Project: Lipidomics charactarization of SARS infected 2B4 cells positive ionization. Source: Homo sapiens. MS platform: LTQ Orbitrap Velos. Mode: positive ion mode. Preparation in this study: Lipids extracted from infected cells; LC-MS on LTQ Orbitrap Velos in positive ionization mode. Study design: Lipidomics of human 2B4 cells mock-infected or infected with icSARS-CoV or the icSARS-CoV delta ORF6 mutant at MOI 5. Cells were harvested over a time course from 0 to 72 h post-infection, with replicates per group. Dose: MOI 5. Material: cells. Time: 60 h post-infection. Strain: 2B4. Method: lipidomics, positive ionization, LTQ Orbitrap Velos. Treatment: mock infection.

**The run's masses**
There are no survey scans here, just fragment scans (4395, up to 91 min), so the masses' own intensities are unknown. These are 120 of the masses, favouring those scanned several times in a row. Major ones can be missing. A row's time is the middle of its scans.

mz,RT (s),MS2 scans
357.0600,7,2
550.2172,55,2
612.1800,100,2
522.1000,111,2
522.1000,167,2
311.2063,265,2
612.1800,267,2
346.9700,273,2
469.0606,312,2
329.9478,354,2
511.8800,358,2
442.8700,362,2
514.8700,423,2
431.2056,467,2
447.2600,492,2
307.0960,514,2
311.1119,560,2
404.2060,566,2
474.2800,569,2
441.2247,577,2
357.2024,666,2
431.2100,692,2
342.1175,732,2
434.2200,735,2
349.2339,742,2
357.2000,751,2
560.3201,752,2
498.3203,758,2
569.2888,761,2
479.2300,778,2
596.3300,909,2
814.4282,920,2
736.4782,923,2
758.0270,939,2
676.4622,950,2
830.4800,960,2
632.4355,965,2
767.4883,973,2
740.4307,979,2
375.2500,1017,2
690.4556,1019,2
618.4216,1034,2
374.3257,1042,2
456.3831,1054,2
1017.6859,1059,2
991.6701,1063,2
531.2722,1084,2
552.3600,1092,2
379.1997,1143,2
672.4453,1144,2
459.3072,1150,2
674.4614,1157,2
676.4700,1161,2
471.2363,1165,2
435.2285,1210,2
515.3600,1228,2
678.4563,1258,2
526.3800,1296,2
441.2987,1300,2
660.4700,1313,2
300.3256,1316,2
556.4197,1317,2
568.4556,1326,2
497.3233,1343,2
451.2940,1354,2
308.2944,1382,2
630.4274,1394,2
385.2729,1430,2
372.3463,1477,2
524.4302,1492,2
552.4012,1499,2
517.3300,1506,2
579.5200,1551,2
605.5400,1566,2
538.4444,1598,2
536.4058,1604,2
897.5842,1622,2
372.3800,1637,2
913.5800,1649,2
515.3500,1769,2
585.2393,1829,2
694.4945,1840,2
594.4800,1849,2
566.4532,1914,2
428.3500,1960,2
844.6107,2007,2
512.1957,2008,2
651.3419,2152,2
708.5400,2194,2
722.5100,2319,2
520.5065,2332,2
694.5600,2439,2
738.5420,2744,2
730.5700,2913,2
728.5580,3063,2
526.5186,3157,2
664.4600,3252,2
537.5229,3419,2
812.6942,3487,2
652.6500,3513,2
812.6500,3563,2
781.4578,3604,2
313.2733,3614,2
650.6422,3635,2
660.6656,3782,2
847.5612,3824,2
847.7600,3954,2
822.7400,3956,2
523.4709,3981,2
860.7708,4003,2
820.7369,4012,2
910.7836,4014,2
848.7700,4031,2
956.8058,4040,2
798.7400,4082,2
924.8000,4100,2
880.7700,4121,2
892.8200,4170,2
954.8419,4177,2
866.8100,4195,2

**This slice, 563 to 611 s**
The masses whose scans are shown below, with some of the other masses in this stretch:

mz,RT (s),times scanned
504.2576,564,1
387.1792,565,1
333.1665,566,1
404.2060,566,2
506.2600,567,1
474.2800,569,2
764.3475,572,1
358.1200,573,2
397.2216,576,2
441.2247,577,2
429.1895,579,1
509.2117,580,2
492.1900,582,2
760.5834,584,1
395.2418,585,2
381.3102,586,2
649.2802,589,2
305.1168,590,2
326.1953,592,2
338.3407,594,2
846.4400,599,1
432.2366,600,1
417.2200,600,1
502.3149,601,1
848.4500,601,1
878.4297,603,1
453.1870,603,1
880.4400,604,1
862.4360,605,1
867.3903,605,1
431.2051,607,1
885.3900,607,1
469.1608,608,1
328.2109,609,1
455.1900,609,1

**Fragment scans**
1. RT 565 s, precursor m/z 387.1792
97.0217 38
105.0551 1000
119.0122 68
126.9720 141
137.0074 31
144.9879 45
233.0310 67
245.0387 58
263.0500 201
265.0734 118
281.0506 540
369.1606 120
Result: Ion formula probably C22H27O6+. A better scan would help confirm this. Some main peaks are unassigned, so the spectrum may be mixed.

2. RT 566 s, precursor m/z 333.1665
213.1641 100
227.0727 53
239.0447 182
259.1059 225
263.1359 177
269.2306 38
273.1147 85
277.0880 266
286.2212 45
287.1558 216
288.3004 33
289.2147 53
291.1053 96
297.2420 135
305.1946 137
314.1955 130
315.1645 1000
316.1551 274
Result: Ion formula probably C17H26NaO5+. A better scan would help confirm this. Some main peaks are unassigned, so the spectrum may be mixed.

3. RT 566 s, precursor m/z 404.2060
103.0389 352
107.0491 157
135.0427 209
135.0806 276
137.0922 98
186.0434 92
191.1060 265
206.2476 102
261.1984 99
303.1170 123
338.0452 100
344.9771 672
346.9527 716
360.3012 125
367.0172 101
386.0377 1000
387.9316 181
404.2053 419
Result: Ion formula probably C22H30NO6+. A better scan would help confirm this.

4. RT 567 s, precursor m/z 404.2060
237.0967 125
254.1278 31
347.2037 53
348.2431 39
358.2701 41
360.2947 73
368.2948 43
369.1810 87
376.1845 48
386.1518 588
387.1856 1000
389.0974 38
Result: Ion formula probably C22H30NO6+. A better scan would help confirm this. Some main peaks are unassigned, so the spectrum may be mixed.

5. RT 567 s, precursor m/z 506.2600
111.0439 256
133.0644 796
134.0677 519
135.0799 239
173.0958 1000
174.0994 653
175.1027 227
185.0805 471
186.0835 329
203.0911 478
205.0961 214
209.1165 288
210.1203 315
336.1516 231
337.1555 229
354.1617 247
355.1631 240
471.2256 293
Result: Low-mass fragments fit 111.0439 C6H7O2+.

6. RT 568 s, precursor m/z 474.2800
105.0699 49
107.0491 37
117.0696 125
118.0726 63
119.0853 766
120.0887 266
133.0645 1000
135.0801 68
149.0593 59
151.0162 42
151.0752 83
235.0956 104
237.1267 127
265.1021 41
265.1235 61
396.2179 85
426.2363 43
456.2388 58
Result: Ranked ion formulas (unconfirmed): C22H40N3O8+, score 0.19. Low-mass fragments fit 119.0853 C9H11+, 117.0696 C9H9+.

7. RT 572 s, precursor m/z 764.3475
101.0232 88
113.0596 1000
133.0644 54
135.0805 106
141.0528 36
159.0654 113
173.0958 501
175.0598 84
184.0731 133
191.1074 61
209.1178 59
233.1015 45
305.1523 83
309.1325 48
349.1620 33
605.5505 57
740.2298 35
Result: C38H54NO15+; most likely C38H50O15 as [M+NH4]+. No structure assigned.
Fragment ions: m/z 101.0232 C4H5O3+; m/z 113.0596 C6H9O2+; m/z 133.0644 C9H9O+; m/z 135.0805 C9H11O+; m/z 159.0654 C7H11O4+; m/z 173.0958 C12H13O+; m/z 175.0598 C7H11O5+; m/z 191.1074 C12H15O2+; m/z 209.1178 C12H17O3+; m/z 233.1015 C10H17O6+; m/z 305.1523 C21H21O2+; m/z 309.1325 C16H21O6+

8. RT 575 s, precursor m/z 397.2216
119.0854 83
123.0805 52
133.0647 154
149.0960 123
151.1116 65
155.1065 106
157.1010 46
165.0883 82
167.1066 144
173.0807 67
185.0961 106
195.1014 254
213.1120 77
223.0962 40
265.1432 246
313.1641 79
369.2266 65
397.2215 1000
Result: Ion formula probably C21H33O7+.
Fragment ions: m/z 119.0854 C9H11+; m/z 123.0805 C8H11O+; m/z 133.0647 C9H9O+; m/z 149.0960 C10H13O+; m/z 151.1116 C10H15O+; m/z 155.1065 C9H15O2+; m/z 157.1010 C12H13+; m/z 167.1066 C10H15O2+; m/z 173.0807 C8H13O4+; m/z 185.0961 C13H13O+; m/z 195.1014 C11H15O3+; m/z 213.1120 C11H17O4+; m/z 223.0962 C12H15O4+; m/z 265.1432 C15H21O4+; m/z 313.1641 C16H25O6+ loss of C5H8O; m/z 369.2266 C20H33O6+ loss of CO; m/z 397.2215 precursor

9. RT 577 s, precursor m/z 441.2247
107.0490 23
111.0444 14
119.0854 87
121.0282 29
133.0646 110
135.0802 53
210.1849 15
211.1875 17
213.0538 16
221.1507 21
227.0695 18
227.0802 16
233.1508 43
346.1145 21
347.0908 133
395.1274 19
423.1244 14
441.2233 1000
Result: Ion formula probably C24H34NaO6+. A better scan would help confirm this.
Fragment ions: m/z 107.0490 C7H7O+; m/z 111.0444 C6H7O2+; m/z 119.0854 C9H11+; m/z 121.0282 C7H5O2+; m/z 133.0646 C9H9O+; m/z 135.0802 C9H11O+; m/z 213.0538 C13H9O3+; m/z 221.1507 C12H22NaO2+; m/z 227.0695 C14H11O3+; m/z 233.1508 C13H22NaO2+; m/z 441.2233 precursor

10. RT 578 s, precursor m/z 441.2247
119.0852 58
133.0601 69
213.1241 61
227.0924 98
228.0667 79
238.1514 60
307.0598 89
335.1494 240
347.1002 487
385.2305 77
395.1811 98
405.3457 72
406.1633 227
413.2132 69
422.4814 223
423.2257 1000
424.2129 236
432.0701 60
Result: Ion formula probably C24H34NaO6+. A better scan would help confirm this. Some main peaks are unassigned, so the spectrum may be mixed.

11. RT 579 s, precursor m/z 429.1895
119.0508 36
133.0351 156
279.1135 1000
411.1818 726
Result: Composition C24H29O7+; not identified further. A better scan would help confirm this. Some main peaks are unassigned, so the spectrum may be mixed.

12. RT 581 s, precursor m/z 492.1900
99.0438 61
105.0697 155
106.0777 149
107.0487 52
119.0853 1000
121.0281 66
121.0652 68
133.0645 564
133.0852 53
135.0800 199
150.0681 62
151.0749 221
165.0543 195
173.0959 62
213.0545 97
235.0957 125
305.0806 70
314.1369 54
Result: Ranked ion formulas (unconfirmed): C17H34NO15+, score 0.57; C30H26N3O4+, score 0.13. The first would be C17H30O15 as [M+NH4]+. Under C17H34NO15+: assigned ions: 235.0957 C13H15O4+, 213.0545 C13H9O3+, 173.0959 C12H13O+, 165.0543 C9H9O3+, 151.0749 C9H11O2+, 135.0800 C9H11O+, 133.0852 C6H13O3+, 133.0645 C9H9O+, 121.0652 C8H9O+, 121.0281 C7H5O2+, 119.0853 C9H11+, 107.0487 C7H7O+, 105.0697 C8H9+, 99.0438 C5H7O2+.

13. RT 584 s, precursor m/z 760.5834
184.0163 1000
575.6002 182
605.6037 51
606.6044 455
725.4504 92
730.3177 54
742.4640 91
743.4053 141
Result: A weak lead: PC 34:1, C42H82NO8P, [M+H]+.
Fragment ions: m/z 184.0163 C7H7NO3P+

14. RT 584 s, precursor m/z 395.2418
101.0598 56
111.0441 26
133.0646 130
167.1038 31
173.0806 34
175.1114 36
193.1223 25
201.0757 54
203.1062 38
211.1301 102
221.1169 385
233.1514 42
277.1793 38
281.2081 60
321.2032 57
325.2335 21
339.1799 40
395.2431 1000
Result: Precursor loses C4H8 to 339.1799. Low-mass fragments fit 111.0441 C6H7O2+, 101.0598 C5H9O2+.

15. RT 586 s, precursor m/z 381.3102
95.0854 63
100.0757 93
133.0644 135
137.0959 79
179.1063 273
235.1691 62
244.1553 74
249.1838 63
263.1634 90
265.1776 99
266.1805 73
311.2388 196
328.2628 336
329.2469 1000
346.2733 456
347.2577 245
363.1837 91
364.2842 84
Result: Ranked ion formulas (unconfirmed): C22H41N2O3+, score 0.52. The first would be C22H40N2O3 as [M+H]+. Under C22H41N2O3+: fragments: 364.2842 C22H38NO3+, 346.2733 C22H36NO2+, 328.2628 C22H34NO+, 249.1838 C16H25O2+, 235.1691 C15H23O2+, 179.1063 C11H15O2+, 137.0959 C9H13O+, 133.0644 C9H9O+, 100.0757 C5H10NO+, 95.0854 C7H11+. Precursor loses H2O + NH3 to 346.2733.

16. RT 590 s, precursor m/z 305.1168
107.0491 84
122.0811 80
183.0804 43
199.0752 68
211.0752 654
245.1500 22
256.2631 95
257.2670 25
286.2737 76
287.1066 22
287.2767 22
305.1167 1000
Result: C20H17O3+; most likely C20H16O3 as [M+H]+. No structure assigned.
Structure candidates for C20H16O3 [M+H]+, most likely first: 0.19 4-[2,2-bis(4-hydroxyphenyl)ethenyl]phenol, Oc1ccc(C=C(c2ccc(O)cc2)c2ccc(O)cc2)cc1; 0.14 Cc1cc(C(=C2C=CC(=O)C=C2)c2ccc(O)cc2)ccc1O; 0.67 other
Fragment ions: m/z 107.0491 C7H7O+; m/z 183.0804 C13H11O+; m/z 199.0752 C13H11O2+; m/z 211.0752 C14H11O2+ loss of C6H6O; m/z 305.1167 precursor

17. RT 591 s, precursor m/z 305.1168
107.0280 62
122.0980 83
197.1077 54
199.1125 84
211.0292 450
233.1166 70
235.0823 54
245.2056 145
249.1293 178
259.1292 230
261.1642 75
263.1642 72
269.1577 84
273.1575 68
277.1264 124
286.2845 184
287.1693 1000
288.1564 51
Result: Composition C20H17O3+; not identified further. A better scan would help confirm this. Some main peaks are unassigned, so the spectrum may be mixed.

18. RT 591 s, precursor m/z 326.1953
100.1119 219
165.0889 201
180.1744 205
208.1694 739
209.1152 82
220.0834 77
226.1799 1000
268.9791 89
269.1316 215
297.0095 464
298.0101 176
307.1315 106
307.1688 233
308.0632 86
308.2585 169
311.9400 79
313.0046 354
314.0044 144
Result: Composition C17H28NO5+; not identified further. A better scan would help confirm this.
Fragment ions: m/z 180.1744 C12H22N+; m/z 208.1694 C13H22NO+; m/z 226.1799 C13H24NO2+

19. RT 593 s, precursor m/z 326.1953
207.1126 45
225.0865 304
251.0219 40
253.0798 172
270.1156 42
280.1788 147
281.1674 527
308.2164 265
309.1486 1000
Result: Composition C17H28NO5+; not identified further. A better scan would help confirm this. Some main peaks are unassigned, so the spectrum may be mixed.

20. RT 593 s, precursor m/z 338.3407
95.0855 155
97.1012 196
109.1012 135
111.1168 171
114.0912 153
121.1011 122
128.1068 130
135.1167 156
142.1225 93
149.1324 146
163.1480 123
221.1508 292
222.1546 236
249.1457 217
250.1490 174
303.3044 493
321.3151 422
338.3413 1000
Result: A weak lead: FA 22:1 amide, C22H43NO, [M+H]+.
Fragment ions: m/z 95.0855 C7H11+; m/z 97.1012 C7H13+; m/z 109.1012 C8H13+; m/z 111.1168 C8H15+; m/z 114.0912 C6H12NO+; m/z 121.1011 C9H13+; m/z 128.1068 C7H14NO+; m/z 135.1167 C10H15+; m/z 142.1225 C8H16NO+; m/z 149.1324 C11H17+; m/z 163.1480 C12H19+; m/z 303.3044 C22H39+ loss of H2O + NH3; m/z 321.3151 C22H41O+ loss of NH3; m/z 338.3413 precursor

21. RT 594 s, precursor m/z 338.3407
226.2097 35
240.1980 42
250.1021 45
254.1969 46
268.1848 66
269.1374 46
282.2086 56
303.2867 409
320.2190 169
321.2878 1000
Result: Composition C22H44NO+; not identified further. A better scan would help confirm this. Some main peaks are unassigned, so the spectrum may be mixed.

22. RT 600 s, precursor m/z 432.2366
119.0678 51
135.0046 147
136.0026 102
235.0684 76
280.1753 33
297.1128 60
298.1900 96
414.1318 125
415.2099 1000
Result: Ion formula probably C24H34NO6+.
Fragment ions: m/z 415.2099 C24H31O6+ loss of NH3

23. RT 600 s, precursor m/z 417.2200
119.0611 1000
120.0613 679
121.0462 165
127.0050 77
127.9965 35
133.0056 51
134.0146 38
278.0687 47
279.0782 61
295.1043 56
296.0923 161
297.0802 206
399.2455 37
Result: Ion formula probably C23H33N2O3S+. A better scan would help confirm this.

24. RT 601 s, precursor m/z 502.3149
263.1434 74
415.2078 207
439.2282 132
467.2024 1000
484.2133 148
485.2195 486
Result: Composition C29H44NO6+; not identified further. A better scan would help confirm this. Some main peaks are unassigned, so the spectrum may be mixed.

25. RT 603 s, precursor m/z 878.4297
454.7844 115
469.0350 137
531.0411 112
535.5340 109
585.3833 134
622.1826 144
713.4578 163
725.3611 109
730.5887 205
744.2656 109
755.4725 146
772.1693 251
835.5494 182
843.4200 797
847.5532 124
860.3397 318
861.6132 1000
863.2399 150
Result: Ion formula probably C48H64NO14+. This ion alone may not settle the call. Some main peaks are unassigned, so the spectrum may be mixed.

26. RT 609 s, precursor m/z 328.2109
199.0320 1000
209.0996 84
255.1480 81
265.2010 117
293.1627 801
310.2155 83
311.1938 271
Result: Ion formula probably C17H30NO5+. A better scan would help confirm this. Some main peaks are unassigned, so the spectrum may be mixed.

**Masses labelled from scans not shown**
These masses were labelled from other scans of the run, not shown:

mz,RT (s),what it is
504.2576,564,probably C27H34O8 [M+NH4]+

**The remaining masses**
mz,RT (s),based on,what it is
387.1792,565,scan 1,tentatively C22H27O6+ (the spectrum may be mixed)
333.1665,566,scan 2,tentatively C17H26NaO5+ (the spectrum may be mixed)
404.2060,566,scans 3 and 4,tentatively C22H30NO6+
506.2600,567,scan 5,no label
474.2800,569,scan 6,no label
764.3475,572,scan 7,probably C38H50O15 [M+NH4]+
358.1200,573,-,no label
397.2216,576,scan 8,tentatively C21H33O7+
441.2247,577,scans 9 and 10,tentatively C24H34NaO6+
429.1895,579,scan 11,probably C24H29O7+ (the spectrum may be mixed)
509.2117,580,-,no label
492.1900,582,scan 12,no label
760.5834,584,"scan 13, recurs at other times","tentatively PC 34:1, C42H82NO8P [M+H]+ (perhaps background, or a peak's tail)"
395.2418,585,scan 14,no label
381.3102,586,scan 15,no label
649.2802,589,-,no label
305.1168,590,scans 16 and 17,probably C20H16O3 [M+H]+
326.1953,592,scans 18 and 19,probably C17H28NO5+
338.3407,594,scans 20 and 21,"tentatively FA 22:1 amide, C22H43NO [M+H]+, usually a lab contaminant"
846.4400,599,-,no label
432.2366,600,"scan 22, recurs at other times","tentatively C24H34NO6+ (perhaps background, or a peak's tail)"
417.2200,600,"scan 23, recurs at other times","tentatively C23H33N2O3S+ (perhaps background, or a peak's tail)"
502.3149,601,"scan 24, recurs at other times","probably C29H44NO6+ (the spectrum may be mixed) (perhaps background, or a peak's tail)"
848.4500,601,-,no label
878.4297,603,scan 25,tentatively C48H64NO14+ (the spectrum may be mixed)
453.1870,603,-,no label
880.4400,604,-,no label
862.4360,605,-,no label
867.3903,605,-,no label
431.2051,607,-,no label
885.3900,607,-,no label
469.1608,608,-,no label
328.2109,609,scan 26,tentatively C17H30NO5+ (the spectrum may be mixed)
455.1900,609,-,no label